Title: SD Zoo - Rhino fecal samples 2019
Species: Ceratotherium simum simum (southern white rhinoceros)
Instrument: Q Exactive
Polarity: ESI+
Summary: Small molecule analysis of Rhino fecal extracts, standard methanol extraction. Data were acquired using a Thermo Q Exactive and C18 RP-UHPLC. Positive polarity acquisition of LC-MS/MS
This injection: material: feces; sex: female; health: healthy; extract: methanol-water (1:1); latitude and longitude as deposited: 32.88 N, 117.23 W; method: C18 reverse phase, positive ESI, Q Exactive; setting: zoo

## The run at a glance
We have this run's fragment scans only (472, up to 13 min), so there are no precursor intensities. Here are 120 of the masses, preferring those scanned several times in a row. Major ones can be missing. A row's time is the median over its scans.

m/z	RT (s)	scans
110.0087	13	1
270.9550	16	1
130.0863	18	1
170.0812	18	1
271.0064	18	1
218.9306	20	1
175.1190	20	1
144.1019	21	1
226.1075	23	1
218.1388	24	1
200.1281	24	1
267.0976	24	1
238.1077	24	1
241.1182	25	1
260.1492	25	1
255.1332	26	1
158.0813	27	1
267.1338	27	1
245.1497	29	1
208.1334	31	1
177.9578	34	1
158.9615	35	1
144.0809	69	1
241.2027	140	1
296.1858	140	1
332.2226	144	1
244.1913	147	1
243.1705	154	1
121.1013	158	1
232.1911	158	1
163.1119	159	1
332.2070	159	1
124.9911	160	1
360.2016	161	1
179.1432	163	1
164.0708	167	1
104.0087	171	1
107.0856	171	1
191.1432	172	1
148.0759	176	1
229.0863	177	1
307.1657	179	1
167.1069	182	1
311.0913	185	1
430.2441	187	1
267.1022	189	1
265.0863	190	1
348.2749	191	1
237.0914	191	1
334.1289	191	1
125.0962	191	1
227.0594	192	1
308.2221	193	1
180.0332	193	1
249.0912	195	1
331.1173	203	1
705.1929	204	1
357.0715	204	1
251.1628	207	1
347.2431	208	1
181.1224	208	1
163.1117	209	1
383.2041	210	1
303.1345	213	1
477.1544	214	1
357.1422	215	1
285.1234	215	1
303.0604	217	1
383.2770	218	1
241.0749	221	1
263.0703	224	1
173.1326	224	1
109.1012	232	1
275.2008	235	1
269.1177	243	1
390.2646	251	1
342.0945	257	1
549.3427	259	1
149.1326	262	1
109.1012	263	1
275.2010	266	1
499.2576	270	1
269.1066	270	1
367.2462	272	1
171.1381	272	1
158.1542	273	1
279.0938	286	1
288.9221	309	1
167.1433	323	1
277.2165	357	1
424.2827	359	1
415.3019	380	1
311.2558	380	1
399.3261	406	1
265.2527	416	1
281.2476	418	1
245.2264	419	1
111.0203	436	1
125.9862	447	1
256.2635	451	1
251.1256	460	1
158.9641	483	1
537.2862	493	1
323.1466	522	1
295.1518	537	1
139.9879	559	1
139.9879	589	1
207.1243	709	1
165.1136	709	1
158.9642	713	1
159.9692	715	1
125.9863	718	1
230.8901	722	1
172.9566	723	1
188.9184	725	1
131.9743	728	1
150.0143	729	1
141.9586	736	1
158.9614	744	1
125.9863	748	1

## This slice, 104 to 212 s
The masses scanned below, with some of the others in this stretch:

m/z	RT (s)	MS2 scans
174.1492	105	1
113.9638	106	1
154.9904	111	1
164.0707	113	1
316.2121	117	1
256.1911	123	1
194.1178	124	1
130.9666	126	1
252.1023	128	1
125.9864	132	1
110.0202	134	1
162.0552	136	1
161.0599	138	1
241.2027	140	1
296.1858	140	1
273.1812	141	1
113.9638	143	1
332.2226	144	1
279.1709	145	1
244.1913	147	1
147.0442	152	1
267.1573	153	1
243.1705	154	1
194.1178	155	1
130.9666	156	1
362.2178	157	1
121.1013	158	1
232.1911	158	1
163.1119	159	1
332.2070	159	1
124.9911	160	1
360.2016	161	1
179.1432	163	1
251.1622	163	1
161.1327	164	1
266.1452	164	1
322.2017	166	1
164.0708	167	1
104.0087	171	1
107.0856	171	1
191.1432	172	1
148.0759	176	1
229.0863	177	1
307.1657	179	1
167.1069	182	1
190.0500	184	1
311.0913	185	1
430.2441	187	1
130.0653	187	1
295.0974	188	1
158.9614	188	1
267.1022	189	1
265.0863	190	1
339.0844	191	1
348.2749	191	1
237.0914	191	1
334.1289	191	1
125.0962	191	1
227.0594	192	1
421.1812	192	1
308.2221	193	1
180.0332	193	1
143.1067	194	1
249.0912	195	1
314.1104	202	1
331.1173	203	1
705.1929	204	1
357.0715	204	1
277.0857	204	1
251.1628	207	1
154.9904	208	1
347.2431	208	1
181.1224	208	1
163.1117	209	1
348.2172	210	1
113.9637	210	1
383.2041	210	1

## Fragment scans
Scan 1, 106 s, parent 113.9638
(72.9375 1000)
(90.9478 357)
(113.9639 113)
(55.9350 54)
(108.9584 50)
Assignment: Reads as inorganic or metal-containing ion.

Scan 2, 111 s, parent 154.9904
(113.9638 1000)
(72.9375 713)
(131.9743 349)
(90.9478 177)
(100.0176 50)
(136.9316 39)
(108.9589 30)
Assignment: Reads as inorganic or metal-containing ion.

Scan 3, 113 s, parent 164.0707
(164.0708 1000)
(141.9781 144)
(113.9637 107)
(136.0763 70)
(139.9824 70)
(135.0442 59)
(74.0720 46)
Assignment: Best ion formula, uncertain: C9H10NO2+. This scan alone may not settle the call.

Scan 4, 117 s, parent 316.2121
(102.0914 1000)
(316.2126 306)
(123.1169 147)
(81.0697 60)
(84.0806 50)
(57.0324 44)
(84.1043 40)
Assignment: Likely formula C16H29NO5 ([M+H]+, ion C16H30NO5+). Likely class: Fatty Acyls.
Ranked candidates for C16H29NO5 [M+H]+:
  COC(=O)CCC(=O)OCCN1C(C)(C)CC(O)CC1(C)C (0.11)
  CC1(C)CC(OC(=O)CCCC(=O)O)CC(C)(C)N1CCO (in silico) (0.03)
  COC(=O)CCC(=O)OC1CC(C)(C)N(CCO)C(C)(C)C1 (in silico) (0.03)
  something else (0.83)
Assigned peaks:
  m/z 81.0697 C6H9+
  m/z 84.0806 C5H10N+
  m/z 102.0914 C5H12NO+
  m/z 123.1169 C9H15+
  m/z 316.2126 C16H30NO5+ (precursor)

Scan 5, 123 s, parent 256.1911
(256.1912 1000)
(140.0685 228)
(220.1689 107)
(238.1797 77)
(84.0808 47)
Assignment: Best ion formula, uncertain: C14H26NO3+.

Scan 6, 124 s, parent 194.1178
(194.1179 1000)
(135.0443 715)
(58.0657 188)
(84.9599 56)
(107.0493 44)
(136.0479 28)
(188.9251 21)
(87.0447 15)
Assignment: [M]+ of C11H16NO2; best candidate, uncertain: (4-carboxyphenyl)methyl-trimethylazanium, C[N+](C)(C)Cc1ccc(C(=O)O)cc1.
Ranked candidates for C11H16NO2 [M]+:
  (4-carboxyphenyl)methyl-trimethylazanium, C[N+](C)(C)Cc1ccc(C(=O)O)cc1 (0.57)
  (3-carboxyphenyl)methyl-trimethylazanium, C[N+](C)(C)Cc1cccc(C(=O)O)c1 (0.06)
  something else (0.37)
Assigned peaks:
  m/z 58.0657 C3H8N+
  m/z 107.0493 C7H7O+ (C4H9NO lost)
  m/z 135.0443 C8H7O2+ (C3H9N lost)
  m/z 194.1179 C11H16NO2+ (precursor)

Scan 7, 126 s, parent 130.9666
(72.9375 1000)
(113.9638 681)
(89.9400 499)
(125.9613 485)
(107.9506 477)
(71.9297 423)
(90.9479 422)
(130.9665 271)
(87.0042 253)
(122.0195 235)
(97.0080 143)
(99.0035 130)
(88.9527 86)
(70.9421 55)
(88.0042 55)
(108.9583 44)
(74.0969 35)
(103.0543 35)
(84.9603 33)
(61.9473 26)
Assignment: Probably not a sample metabolite as such: iron adduct ion, FeC2H5NO2+.

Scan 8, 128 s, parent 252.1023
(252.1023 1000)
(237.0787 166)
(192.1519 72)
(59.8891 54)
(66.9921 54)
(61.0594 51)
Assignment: Best ion formula, uncertain: C16H14NO2+. This scan alone may not settle the call.

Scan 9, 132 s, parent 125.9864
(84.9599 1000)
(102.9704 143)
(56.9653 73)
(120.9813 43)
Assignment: Probably not a sample metabolite as such: calcium adduct ion, CaC3H4NO2+.

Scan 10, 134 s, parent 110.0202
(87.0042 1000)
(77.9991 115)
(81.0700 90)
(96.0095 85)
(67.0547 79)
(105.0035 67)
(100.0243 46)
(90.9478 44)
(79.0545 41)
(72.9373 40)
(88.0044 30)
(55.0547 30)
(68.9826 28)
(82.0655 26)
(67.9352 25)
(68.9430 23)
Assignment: Reads as inorganic or metal-containing ion. This scan alone may not settle the call.

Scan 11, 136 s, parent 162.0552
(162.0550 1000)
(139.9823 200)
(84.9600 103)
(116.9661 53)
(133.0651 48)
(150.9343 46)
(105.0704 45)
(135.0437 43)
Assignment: Best ion formula, uncertain: C9H8NO2+.

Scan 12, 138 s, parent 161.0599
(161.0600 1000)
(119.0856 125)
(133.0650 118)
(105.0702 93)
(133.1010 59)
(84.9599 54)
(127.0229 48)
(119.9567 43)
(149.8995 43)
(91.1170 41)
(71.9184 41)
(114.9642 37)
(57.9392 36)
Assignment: Best ion formula, uncertain: C10H9O2+.

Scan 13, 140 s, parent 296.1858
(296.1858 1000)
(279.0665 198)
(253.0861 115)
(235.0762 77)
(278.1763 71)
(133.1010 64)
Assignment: Best ion formula, uncertain: C16H26NO4+. This scan alone may not settle the call.

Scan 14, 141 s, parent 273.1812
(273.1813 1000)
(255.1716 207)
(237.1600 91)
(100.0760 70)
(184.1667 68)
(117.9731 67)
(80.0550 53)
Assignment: Best ion formula, uncertain: C13H25N2O4+.
Assigned peaks:
  m/z 100.0760 C5H10NO+
  m/z 237.1600 C13H21N2O2+ (2 H2O lost)
  m/z 255.1716 C13H23N2O3+ (H2O lost)
  m/z 273.1813 C13H25N2O4+ (precursor)

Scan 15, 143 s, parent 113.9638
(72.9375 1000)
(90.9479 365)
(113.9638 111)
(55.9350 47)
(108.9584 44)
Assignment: Probably not a sample metabolite as such: iron adduct ion, FeC2H4NO+.

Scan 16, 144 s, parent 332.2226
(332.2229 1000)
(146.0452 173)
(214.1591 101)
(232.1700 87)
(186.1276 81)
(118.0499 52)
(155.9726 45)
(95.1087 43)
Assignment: Best ion formula, uncertain: C20H30NO3+. This scan alone may not settle the call.
Assigned peaks:
  m/z 118.0499 C4H8NO3+
  m/z 186.1276 C13H16N+
  m/z 214.1591 C15H20N+
  m/z 232.1700 C15H22NO+
  m/z 332.2229 C20H30NO3+ (precursor)

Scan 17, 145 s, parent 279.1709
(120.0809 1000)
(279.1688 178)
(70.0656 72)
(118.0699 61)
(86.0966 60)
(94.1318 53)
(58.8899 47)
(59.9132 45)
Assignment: [M+H]+ of C15H22N2O3; a weak lead is H-Phe-Leu-OH, CC(C)CC(NC(=O)C(N)Cc1ccccc1)C(=O)O or something close to it. Likely class: Carboxylic acids and derivatives.
Assigned peaks:
  m/z 70.0656 C4H8N+
  m/z 86.0966 C5H12N+
  m/z 120.0809 C8H10N+
  m/z 279.1688 C15H23N2O3+ (precursor)

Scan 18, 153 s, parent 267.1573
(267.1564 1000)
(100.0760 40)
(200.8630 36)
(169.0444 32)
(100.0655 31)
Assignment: Best ion formula, uncertain: C13H24NaO4+. This scan alone may not settle the call.

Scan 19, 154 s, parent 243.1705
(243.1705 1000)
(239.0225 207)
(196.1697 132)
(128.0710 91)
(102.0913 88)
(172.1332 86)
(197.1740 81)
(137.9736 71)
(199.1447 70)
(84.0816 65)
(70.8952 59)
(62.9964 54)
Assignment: Best ion formula, uncertain: C12H23N2O3+. This scan alone may not settle the call.

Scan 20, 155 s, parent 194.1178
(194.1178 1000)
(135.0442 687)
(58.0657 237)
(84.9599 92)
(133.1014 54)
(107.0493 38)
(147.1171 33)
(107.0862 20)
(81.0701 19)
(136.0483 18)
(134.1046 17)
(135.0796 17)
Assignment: [M]+ of C11H16NO2; best candidate, uncertain: (4-carboxyphenyl)methyl-trimethylazanium, C[N+](C)(C)Cc1ccc(C(=O)O)cc1.
Ranked candidates for C11H16NO2 [M]+:
  (4-carboxyphenyl)methyl-trimethylazanium, C[N+](C)(C)Cc1ccc(C(=O)O)cc1 (0.56)
  (3-carboxyphenyl)methyl-trimethylazanium, C[N+](C)(C)Cc1cccc(C(=O)O)c1 (0.06)
  something else (0.38)
Assigned peaks:
  m/z 58.0657 C3H8N+
  m/z 107.0493 C7H7O+ (C4H9NO lost)
  m/z 133.1014 C10H13+ (CH3NO2 lost)
  m/z 135.0442 C8H7O2+ (C3H9N lost)
  m/z 194.1178 C11H16NO2+ (precursor)

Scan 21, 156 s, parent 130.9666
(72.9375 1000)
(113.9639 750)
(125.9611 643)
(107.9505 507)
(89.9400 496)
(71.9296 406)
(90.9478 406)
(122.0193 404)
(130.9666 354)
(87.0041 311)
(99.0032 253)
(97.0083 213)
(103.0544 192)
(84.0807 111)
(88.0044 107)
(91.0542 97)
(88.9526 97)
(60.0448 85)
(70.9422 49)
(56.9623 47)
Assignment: Probably not a sample metabolite as such: iron adduct ion, FeC2H5NO2+.

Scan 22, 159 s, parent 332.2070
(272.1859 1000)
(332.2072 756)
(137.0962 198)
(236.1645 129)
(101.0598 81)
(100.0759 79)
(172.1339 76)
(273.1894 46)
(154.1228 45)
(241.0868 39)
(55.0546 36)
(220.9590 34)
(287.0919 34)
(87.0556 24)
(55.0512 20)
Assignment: Likely formula C16H29NO6 ([M+H]+, ion C16H30NO6+).
Assigned peaks:
  m/z 100.0759 C5H10NO+
  m/z 101.0598 C5H9O2+
  m/z 137.0962 C9H13O+
  m/z 154.1228 C9H16NO+
  m/z 172.1339 C9H18NO2+
  m/z 236.1645 C14H22NO2+
  m/z 272.1859 C14H26NO4+ (C2H4O2 lost)
  m/z 332.2072 C16H30NO6+ (precursor)

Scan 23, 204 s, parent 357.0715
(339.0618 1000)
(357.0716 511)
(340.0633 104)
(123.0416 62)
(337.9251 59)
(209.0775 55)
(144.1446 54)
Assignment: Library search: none. Tentative formulas, best first: C14H19ClNaO7+ 0.41. Precursor loses H2O to 339.0618.

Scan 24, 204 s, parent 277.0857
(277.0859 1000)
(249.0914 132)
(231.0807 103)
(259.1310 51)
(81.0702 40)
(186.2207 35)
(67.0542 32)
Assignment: [M+H]+ of C18H12O3; a weak lead is Tanshinone I, Cc1coc2c1C(=O)C(=O)c1c-2ccc2c(C)cccc12 or something close to it.
Ranked candidates for C18H12O3 [M+H]+:
  Tanshinone I, Cc1coc2c1C(=O)C(=O)c1c-2ccc2c(C)cccc12 (0.32)
  2,8-dihydroxy-10H-benzo[a]anthracen-9-one, O=C1CC=c2cc3c(ccc4ccc(O)cc43)cc2=C1O (0.03)
  6-hydroxy-7,8-dihydrobenzo[g]phenanthrene-1,4-dione, O=C1C=CC(=O)c2c1cc(O)c1c2-c2ccccc2CC1 (0.03)
  Isotanshinone II, Cc1coc2c1C(=O)C(=O)c1ccc3c(C)cccc3c1-2 (0.03)
  something else (0.59)
Assigned peaks:
  m/z 231.0807 C17H11O+ (CH2O2 lost)
  m/z 249.0914 C17H13O2+ (CO lost)
  m/z 277.0859 C18H13O3+ (precursor)

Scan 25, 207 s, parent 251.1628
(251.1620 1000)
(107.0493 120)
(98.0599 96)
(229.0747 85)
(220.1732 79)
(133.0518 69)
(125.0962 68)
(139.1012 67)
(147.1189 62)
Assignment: Best ion formula, uncertain: C13H24NaO3+. This scan alone may not settle the call.

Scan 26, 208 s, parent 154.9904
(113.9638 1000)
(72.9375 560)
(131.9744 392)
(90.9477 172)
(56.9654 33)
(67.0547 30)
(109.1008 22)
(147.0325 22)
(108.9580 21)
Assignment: Reads as inorganic or metal-containing ion.

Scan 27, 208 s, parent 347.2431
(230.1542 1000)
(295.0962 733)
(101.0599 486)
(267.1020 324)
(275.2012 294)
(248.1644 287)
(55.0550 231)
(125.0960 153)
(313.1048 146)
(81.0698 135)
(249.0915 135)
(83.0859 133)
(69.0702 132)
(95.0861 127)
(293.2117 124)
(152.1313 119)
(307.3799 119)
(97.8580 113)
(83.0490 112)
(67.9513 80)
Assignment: Best ion formula, uncertain: C18H35O6+. This scan alone may not settle the call. Much of the strong signal is not assigned to this ion.

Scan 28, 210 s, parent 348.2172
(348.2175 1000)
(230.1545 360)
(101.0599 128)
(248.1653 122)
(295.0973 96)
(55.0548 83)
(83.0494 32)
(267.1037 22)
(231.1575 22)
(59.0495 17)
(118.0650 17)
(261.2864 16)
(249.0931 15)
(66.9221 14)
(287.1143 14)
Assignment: Best ion formula, uncertain: C20H30NO4+.
Ranked candidates for C20H30NO4 [M]+:
  O=C(O)CCCCCCCC=Cc1cccc[n+]1CCCCC(=O)O (in silico) (0.13)
  O=C(O)CCCCCCCC=Cc1ccc[n+](CCCCC(=O)O)c1 (in silico) (0.04)
  something else (0.83)
Assigned peaks:
  m/z 55.0548 C4H7+
  m/z 59.0495 C3H7O+
  m/z 83.0494 C5H7O+
  m/z 101.0599 C5H9O2+
  m/z 118.0650 C8H8N+
  m/z 230.1545 C15H20NO+
  m/z 248.1653 C15H22NO2+
  m/z 348.2175 C20H30NO4+ (precursor)

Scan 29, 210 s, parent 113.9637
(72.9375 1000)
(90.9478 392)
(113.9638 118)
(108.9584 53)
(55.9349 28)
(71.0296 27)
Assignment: Probably not a sample metabolite as such: iron adduct ion, FeC2H4NO+.

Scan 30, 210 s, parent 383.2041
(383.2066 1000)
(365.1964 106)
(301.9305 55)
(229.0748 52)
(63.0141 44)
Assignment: Best ion formula, uncertain: C18H32NaO7+. This scan alone may not settle the call.

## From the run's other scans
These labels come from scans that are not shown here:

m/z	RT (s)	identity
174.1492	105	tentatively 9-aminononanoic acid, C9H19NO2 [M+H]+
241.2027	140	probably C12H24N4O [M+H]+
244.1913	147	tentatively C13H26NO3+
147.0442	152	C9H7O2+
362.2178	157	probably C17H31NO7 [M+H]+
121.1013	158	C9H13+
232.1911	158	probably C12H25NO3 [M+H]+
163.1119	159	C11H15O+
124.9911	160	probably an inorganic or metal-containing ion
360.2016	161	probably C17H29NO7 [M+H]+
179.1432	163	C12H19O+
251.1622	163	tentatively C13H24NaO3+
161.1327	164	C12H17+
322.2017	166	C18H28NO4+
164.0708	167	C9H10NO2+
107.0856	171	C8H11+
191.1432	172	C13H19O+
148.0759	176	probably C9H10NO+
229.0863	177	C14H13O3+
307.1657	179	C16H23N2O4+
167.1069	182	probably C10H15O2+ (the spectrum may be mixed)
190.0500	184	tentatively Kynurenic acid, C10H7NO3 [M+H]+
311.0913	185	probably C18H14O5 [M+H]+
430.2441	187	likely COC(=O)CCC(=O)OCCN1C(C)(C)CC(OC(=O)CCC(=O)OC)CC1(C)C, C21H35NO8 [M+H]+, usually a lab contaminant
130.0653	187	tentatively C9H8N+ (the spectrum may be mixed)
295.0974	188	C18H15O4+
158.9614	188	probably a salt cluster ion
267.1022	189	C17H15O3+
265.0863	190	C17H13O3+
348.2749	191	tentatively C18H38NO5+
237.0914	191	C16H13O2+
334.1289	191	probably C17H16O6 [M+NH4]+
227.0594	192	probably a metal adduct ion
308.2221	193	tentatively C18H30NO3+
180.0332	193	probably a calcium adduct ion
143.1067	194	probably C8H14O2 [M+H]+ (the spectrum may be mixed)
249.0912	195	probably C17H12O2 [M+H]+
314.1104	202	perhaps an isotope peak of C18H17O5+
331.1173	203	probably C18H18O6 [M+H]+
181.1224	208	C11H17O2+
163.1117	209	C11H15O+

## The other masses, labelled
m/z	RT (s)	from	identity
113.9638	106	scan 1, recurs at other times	probably an inorganic or metal-containing ion (perhaps background, or a peak's tail)
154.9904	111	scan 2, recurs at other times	probably an inorganic or metal-containing ion (perhaps background, or a peak's tail)
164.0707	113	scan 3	tentatively C9H10NO2+
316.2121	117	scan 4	probably C16H29NO5 [M+H]+
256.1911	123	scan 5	tentatively C14H26NO3+
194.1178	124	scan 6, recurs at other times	tentatively (4-carboxyphenyl)methyl-trimethylazanium, C11H16NO2 [M]+, usually a lab contaminant (perhaps background, or a peak's tail)
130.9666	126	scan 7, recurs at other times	probably an iron adduct ion (perhaps background, or a peak's tail)
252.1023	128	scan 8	tentatively C16H14NO2+
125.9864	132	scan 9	probably a calcium adduct ion
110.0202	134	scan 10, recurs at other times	probably an inorganic or metal-containing ion (perhaps background, or a peak's tail)
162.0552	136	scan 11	tentatively C9H8NO2+
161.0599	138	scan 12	tentatively C10H9O2+
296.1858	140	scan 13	tentatively C16H26NO4+
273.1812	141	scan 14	tentatively C13H25N2O4+
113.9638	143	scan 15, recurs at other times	probably an iron adduct ion (perhaps background, or a peak's tail)
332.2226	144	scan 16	tentatively C20H30NO3+
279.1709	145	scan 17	tentatively H-Phe-Leu-OH or an isomer, C15H22N2O3 [M+H]+
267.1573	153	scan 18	tentatively C13H24NaO4+
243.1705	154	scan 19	tentatively C12H23N2O3+
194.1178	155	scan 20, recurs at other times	tentatively (4-carboxyphenyl)methyl-trimethylazanium, C11H16NO2 [M]+, usually a lab contaminant (perhaps background, or a peak's tail)
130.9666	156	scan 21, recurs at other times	probably an iron adduct ion (perhaps background, or a peak's tail)
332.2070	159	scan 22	probably C16H29NO6 [M+H]+
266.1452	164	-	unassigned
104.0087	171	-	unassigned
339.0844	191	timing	probably [M+Na]+ of the molecule that gives 334.1289 (C17H16O6)
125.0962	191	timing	probably [M+H-H2O]+ of the molecule that gives 143.1067 (C8H14O2)
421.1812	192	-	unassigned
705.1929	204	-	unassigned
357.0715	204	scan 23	unassigned
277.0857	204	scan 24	tentatively Tanshinone I or an isomer, C18H12O3 [M+H]+
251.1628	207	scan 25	tentatively C13H24NaO3+
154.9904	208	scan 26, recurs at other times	probably an inorganic or metal-containing ion (perhaps background, or a peak's tail)
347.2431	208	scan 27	tentatively C18H35O6+ (the spectrum may be mixed)
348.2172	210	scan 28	tentatively C20H30NO4+
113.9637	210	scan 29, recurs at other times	probably an iron adduct ion (perhaps background, or a peak's tail)
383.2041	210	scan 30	tentatively C18H32NaO7+

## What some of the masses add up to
- At 191 s, 2 masses probably come from one molecule, C17H16O6: 334.1289 [M+NH4]+ and 339.0844 [M+Na]+.
- At 194 s, 2 masses probably come from one molecule, C8H14O2: 143.1067 [M+H]+ and 125.0962 [M+H-H2O]+.